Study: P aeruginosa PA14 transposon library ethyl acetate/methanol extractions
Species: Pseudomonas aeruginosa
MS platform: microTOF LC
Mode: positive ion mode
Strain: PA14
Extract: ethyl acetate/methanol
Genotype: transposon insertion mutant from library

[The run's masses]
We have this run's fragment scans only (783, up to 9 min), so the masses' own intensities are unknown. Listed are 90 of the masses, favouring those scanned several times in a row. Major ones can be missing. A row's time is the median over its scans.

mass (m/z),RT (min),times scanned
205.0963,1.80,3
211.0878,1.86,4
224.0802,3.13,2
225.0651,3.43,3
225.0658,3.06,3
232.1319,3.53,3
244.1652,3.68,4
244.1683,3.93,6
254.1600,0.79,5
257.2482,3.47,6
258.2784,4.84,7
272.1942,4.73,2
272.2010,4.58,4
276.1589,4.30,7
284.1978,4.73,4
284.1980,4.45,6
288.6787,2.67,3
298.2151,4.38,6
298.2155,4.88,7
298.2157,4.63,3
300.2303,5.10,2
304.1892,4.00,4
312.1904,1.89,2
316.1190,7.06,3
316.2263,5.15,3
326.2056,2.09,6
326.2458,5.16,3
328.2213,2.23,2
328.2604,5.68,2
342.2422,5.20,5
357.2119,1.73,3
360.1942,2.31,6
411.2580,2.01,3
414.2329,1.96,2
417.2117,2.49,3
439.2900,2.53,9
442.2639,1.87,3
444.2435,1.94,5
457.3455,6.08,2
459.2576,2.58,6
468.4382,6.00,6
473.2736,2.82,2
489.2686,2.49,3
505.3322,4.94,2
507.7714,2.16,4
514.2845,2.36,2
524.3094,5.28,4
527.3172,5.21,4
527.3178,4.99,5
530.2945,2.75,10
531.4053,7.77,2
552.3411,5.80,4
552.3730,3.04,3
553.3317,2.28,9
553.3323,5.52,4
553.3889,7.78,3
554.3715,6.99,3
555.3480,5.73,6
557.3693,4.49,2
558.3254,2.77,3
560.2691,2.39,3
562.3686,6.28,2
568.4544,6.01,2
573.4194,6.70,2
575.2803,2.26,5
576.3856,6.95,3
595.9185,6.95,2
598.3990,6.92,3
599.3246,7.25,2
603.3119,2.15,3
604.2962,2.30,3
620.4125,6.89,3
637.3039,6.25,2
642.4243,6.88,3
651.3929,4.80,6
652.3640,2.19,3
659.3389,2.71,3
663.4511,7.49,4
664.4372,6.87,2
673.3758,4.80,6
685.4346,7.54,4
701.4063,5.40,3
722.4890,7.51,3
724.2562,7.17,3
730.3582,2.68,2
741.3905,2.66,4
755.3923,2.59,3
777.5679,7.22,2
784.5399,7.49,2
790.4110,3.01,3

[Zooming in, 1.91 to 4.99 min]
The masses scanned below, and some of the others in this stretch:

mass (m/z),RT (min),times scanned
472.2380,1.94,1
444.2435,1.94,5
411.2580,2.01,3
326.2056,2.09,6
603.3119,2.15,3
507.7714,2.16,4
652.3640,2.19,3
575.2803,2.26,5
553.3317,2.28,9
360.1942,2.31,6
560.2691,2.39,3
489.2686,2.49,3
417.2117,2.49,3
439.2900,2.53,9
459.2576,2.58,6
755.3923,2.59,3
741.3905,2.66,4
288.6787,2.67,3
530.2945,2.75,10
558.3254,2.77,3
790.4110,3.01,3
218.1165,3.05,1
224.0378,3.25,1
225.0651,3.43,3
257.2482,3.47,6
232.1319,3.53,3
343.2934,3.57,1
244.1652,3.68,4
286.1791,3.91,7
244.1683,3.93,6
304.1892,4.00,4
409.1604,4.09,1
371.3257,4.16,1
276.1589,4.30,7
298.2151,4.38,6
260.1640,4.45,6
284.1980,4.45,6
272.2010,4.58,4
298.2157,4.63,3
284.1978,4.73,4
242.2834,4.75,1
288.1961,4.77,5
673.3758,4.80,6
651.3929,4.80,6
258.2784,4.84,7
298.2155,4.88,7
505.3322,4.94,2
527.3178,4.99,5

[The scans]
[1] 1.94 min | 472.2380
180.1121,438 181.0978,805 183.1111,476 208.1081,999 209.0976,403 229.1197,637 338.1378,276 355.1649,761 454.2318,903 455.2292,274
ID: Best ion formula, uncertain: C20H34N5O8+. This scan alone may not settle the call. Confidence 0.83.
Peak assignments:
180.1121 = C9H14N3O+
181.0978 = C9H13N2O2+
208.1081 = C10H14N3O2+
209.0976 = C15H13O+
454.2318 = C20H32N5O7+ (H2O lost)

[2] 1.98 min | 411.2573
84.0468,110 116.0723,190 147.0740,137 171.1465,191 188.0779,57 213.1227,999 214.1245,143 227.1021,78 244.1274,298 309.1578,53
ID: Tentatively CC(C)C(N)C(=O)NC(C(=O)N1CCCC1C(=O)N1CCCC1C(=O)O)C(C)C or a related isomer (C20H34N4O5, [M+H]+). This scan alone may not settle the call. Confidence 0.57.
Peak assignments:
116.0723 = C5H10NO2+
213.1227 = C10H17N2O3+ (C10H18N2O2 lost)
227.1021 = C10H15N2O4+ (C10H20N2O lost)
244.1274 = C10H18N3O4+ (C10H17NO lost)
309.1578 = C14H21N4O4+ (C6H14O lost)

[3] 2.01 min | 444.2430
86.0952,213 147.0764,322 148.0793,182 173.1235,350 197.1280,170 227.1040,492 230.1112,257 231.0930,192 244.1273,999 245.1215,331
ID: C19H34N5O7+; most likely C19H33N5O7 as [M+H]+. No structure assigned. This scan alone may not settle the call. Confidence 0.88.
Candidates for C19H33N5O7 [M+H]+, with the chance of each:
CC(C)C(NC(=O)C(N)C(C)O)C(=O)N1CCCC1C(=O)NC(CCC(N)=O)C(=O)O (in silico): 0.06
CCC(C)C(NC(=O)C(N)CO)C(=O)N1CCCC1C(=O)NC(CCC(N)=O)C(=O)O (in silico): 0.04
not listed: 0.90
Peak assignments:
86.0952 = C5H12N+
147.0764 = C5H11N2O3+
197.1280 = C10H17N2O2+
245.1215 = C9H17N4O4+ (C10H17NO3 lost)

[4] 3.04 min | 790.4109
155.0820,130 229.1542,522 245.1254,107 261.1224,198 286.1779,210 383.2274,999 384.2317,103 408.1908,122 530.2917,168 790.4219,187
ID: Tentatively CCC(C)C(NC(=O)C1CCCN1C(=O)CNC(=O)C1CCCN1C(=O)C(Cc1ccccc1)NC(=O)C1CCCN1C(=O)C(N)Cc1ccc(O)cc1)C(=O)O or a related isomer (C41H55N7O9, [M+H]+). Confidence 0.67.
Peak assignments:
155.0820 = C7H11N2O2+
229.1542 = C11H21N2O3+
245.1254 = C9H17N4O4+
790.4219 = precursor

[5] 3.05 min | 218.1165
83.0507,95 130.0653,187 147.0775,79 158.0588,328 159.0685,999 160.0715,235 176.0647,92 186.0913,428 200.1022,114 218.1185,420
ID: C13H16NO2+; most likely C13H15NO2 as [M+H]+. No structure assigned. Confidence 0.79.
Peak assignments:
83.0507 = C5H7O+ (C8H9NO lost)
130.0653 = C9H8N+ (C4H8O2 lost)
158.0588 = C10H8NO+ (C3H8O lost)
186.0913 = C12H12NO+ (CH4O lost)
218.1185 = precursor

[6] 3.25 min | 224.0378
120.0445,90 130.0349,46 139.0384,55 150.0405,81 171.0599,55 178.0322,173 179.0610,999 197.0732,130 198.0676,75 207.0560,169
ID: Best ion formula, uncertain: C10H10NO3S+. This scan alone may not settle the call. Some main peaks are unassigned, so the spectrum may be mixed.

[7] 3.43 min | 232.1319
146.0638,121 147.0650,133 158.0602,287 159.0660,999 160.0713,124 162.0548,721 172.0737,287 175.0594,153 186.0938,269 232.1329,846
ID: [M+H]+ of C14H17NO2; best candidate, uncertain: 1-hydroxy-2-pentylquinolin-4-one, CCCCCc1cc(=O)c2ccccc2n1O. Confidence 0.56. Likely class: Quinolines and derivatives.
Candidates for C14H17NO2 [M+H]+, with the chance of each:
1-hydroxy-2-pentylquinolin-4-one, CCCCCc1cc(=O)c2ccccc2n1O: 0.56
not listed: 0.44
Peak assignments:
158.0602 = C10H8NO+ (C4H10O lost)
162.0548 = C9H8NO2+ (C5H10 lost)
172.0737 = C11H10NO+ (C3H8O lost)
232.1329 = precursor

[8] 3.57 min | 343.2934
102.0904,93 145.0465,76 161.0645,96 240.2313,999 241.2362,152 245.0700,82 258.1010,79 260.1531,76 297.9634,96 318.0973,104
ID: Best ion formula, uncertain: C19H39N2O3+. Confidence 0.60.
Peak assignments:
102.0904 = C5H12NO+
240.2313 = C15H30NO+ (C4H9NO2 lost)

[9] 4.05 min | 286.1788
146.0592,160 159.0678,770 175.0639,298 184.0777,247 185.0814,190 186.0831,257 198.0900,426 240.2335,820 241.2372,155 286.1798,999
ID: C18H24NO2+; most likely C18H23NO2 as [M+H]+. No structure assigned. Confidence 0.83. Likely class: Quinolines and derivatives.
Candidates for C18H23NO2 [M+H]+, with the chance of each:
CCCCCC=CCc1c(C)c(O)c2ccccc2[n+]1[O-]: 0.34
1-hydroxy-2-(non-1-en-1-yl)quinolin-4-one, CCCCCCCC=Cc1cc(=O)c2ccccc2n1O: 0.05
not listed: 0.61
Peak assignments:
146.0592 = C9H8NO+ (C9H16O lost)
184.0777 = C12H10NO+ (C6H14O lost)
198.0900 = C13H12NO+ (C5H12O lost)
286.1798 = precursor

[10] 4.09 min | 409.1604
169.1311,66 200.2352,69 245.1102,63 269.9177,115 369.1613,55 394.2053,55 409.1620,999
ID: Best ion formula, uncertain: C22H26NaO6+. This scan alone may not settle the call.

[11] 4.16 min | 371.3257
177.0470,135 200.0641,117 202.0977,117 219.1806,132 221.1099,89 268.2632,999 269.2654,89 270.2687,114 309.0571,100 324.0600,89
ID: Best ion formula, uncertain: C21H43N2O3+. This scan alone may not settle the call. Confidence 0.72.
Peak assignments:
268.2632 = C17H34NO+ (C4H9NO2 lost)

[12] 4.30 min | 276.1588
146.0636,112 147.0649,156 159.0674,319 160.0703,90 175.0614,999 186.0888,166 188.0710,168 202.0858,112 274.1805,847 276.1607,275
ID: C16H22NO3+; most likely C16H21NO3 as [M+H]+. No structure assigned. Confidence 0.87.
Candidates, with the chance of each:
2-heptyl-1,3-dihydroxyquinolin-4-one, CCCCCCCc1c(O)c(=O)c2ccccc2n1O as [M+H]+: 0.14
1-hydroxy-2-(7-hydroxyheptyl)quinolin-1-ium-4-ol, OCCCCCCCc1cc(O)c2ccccc2[n+]1O as [M+H]+: 0.11
3-hydroxy-2-(7-hydroxyheptyl)-1H-quinolin-4-one, OCCCCCCCc1nc2ccccc2c(O)c1O as [M+H]+ (in silico): 0.11
not listed: 0.64
Peak assignments:
188.0710 = C11H10NO2+ (C5H12O lost)
202.0858 = C12H12NO2+ (C4H10O lost)
276.1607 = precursor

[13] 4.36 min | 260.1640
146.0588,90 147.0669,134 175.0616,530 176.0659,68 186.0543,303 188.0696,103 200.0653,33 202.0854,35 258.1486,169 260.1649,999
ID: C16H22NO2+; most likely C16H21NO2 as [M+H]+. No structure assigned. Confidence 0.77.
Candidates for C16H21NO2 [M+H]+, with the chance of each:
2-heptyl-3-hydroxy-4(1H)-Quinolone, CCCCCCCc1nc2ccccc2c(O)c1O: 0.38
not listed: 0.62
Peak assignments:
146.0588 = C9H8NO+ (C7H14O lost)
188.0696 = C11H10NO2+ (C5H12 lost)
202.0854 = C12H12NO2+ (C4H10 lost)
260.1649 = precursor

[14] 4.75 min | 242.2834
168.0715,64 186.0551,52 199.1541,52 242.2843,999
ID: Best ion formula, uncertain: C16H36N+.

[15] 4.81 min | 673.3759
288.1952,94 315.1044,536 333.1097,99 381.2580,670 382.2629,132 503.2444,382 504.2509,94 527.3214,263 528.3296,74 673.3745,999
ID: Tentatively Rha-Rha-C10-C10, CCCCCCCC(CC(=O)O)OC(=O)CC(CCCCCCC)OC1OC(C)C(O)C(O)C1OC1OC(C)C(O)C(O)C1O or a related isomer (C32H58O13, [M+Na]+). Confidence 0.62. Likely class: Fatty Acyls.
Peak assignments:
381.2580 = C20H38NaO5+
673.3745 = precursor

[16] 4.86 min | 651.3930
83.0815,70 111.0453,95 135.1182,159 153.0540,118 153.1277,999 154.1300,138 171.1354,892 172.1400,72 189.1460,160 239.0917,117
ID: Comes out with scan 15, and together they fit one molecule, C32H58O13, as [M+Na]+ there and [M+H]+ here. Tentatively Rha-Rha-C10-C10, CCCCCCCC(CC(=O)O)OC(=O)CC(CCCCCCC)OC1OC(C)C(O)C(O)C1OC1OC(C)C(O)C(O)C1O or a related isomer (C32H58O13, [M+H]+). Confidence 0.60. Likely class: Fatty Acyls.
Peak assignments:
111.0453 = C6H7O2+
135.1182 = C10H15+
153.0540 = C8H9O3+
153.1277 = C10H17O+
239.0917 = C12H15O5+

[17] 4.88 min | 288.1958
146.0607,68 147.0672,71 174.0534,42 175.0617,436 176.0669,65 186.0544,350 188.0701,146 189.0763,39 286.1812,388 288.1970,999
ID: The ion is C18H26NO2+.

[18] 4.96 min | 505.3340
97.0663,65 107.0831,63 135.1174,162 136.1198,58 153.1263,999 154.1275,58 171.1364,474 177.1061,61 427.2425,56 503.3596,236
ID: Likely Rha-C10-C10, CCCCCCCC(CC(=O)O)OC(=O)CC(CCCCCCC)OC1OC(C)C(O)C(O)C1O or a close isomer (C26H48O9, [M+H]+). Confidence 0.75.
Peak assignments:
97.0663 = C6H9O+
135.1174 = C10H15+
153.1263 = C10H17O+
171.1364 = C10H19O2+

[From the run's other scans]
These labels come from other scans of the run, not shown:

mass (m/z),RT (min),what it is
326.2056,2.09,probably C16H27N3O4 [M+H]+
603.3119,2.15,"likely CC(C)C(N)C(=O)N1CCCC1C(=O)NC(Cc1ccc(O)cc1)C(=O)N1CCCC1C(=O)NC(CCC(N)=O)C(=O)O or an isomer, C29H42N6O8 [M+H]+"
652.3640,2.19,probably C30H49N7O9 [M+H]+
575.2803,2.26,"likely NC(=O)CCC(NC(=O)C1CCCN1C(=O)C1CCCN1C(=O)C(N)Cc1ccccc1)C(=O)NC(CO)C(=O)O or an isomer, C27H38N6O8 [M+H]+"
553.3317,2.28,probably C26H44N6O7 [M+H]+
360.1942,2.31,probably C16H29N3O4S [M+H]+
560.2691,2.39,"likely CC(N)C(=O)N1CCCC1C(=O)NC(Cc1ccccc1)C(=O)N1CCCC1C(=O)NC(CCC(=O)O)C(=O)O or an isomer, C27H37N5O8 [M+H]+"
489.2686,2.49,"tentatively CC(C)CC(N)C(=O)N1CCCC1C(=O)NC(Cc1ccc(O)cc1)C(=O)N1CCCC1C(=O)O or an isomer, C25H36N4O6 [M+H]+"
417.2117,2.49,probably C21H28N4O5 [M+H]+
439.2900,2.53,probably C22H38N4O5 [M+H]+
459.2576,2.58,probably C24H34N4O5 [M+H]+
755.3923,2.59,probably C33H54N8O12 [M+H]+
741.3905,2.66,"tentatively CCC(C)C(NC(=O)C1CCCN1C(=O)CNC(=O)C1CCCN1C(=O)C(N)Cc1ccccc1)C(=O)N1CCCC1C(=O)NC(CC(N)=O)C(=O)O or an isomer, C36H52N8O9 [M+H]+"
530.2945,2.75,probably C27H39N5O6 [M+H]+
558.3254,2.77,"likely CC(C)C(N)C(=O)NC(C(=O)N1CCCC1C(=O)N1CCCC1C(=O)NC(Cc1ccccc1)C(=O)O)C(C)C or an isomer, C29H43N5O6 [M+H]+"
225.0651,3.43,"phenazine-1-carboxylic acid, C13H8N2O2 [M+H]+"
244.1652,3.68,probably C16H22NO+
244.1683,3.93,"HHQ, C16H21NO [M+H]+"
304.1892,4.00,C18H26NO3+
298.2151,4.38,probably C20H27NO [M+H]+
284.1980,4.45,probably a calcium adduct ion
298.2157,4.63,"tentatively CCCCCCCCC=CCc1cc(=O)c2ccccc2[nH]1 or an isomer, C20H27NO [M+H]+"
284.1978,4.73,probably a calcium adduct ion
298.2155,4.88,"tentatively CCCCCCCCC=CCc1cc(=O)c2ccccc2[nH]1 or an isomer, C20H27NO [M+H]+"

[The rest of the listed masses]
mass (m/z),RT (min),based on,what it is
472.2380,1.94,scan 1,tentatively C20H34N5O8+
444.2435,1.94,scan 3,probably C19H33N5O7 [M+H]+
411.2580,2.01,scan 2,"tentatively CC(C)C(N)C(=O)NC(C(=O)N1CCCC1C(=O)N1CCCC1C(=O)O)C(C)C or an isomer, C20H34N4O5 [M+H]+"
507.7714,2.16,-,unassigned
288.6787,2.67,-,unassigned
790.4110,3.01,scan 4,"tentatively CCC(C)C(NC(=O)C1CCCN1C(=O)CNC(=O)C1CCCN1C(=O)C(Cc1ccccc1)NC(=O)C1CCCN1C(=O)C(N)Cc1ccc(O)cc1)C(=O)O or an isomer, C41H55N7O9 [M+H]+"
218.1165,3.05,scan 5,probably C13H15NO2 [M+H]+
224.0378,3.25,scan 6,tentatively C10H10NO3S+ (the spectrum may be mixed)
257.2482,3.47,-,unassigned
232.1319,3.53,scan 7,"tentatively 1-hydroxy-2-pentylquinolin-4-one, C14H17NO2 [M+H]+"
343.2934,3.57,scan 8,tentatively C19H39N2O3+
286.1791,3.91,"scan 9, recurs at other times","probably C18H23NO2 [M+H]+ (perhaps background, or a peak's tail)"
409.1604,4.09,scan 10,tentatively C22H26NaO6+
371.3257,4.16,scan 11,tentatively C21H43N2O3+
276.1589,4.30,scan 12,probably C16H21NO3 [M+H]+
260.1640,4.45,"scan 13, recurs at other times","probably C16H21NO2 [M+H]+ (perhaps background, or a peak's tail)"
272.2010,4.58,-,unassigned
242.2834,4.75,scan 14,tentatively C16H36N+
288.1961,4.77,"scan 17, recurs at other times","probably C18H26NO2+ (perhaps background, or a peak's tail)"
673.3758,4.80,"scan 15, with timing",probably [M+Na]+ of the molecule that gives 651.3929 (tentatively Rha-Rha-C10-C10 or an isomer)
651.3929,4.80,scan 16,"tentatively Rha-Rha-C10-C10 or an isomer, C32H58O13 [M+H]+"
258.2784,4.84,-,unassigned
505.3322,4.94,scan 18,"likely Rha-C10-C10 or an isomer, C26H48O9 [M+H]+"
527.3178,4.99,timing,probably [M+Na]+ of the molecule that gives 505.3322 (likely Rha-C10-C10 or an isomer)

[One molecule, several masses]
- At 4.80 min, 2 masses probably come from one molecule, tentatively Rha-Rha-C10-C10 or an isomer (C32H58O13): 651.3929 [M+H]+ and 673.3758 [M+Na]+.
- At 4.94 min, 2 masses probably come from one molecule, likely Rha-C10-C10 or an isomer (C26H48O9): 505.3322 [M+H]+ and 527.3178 [M+Na]+.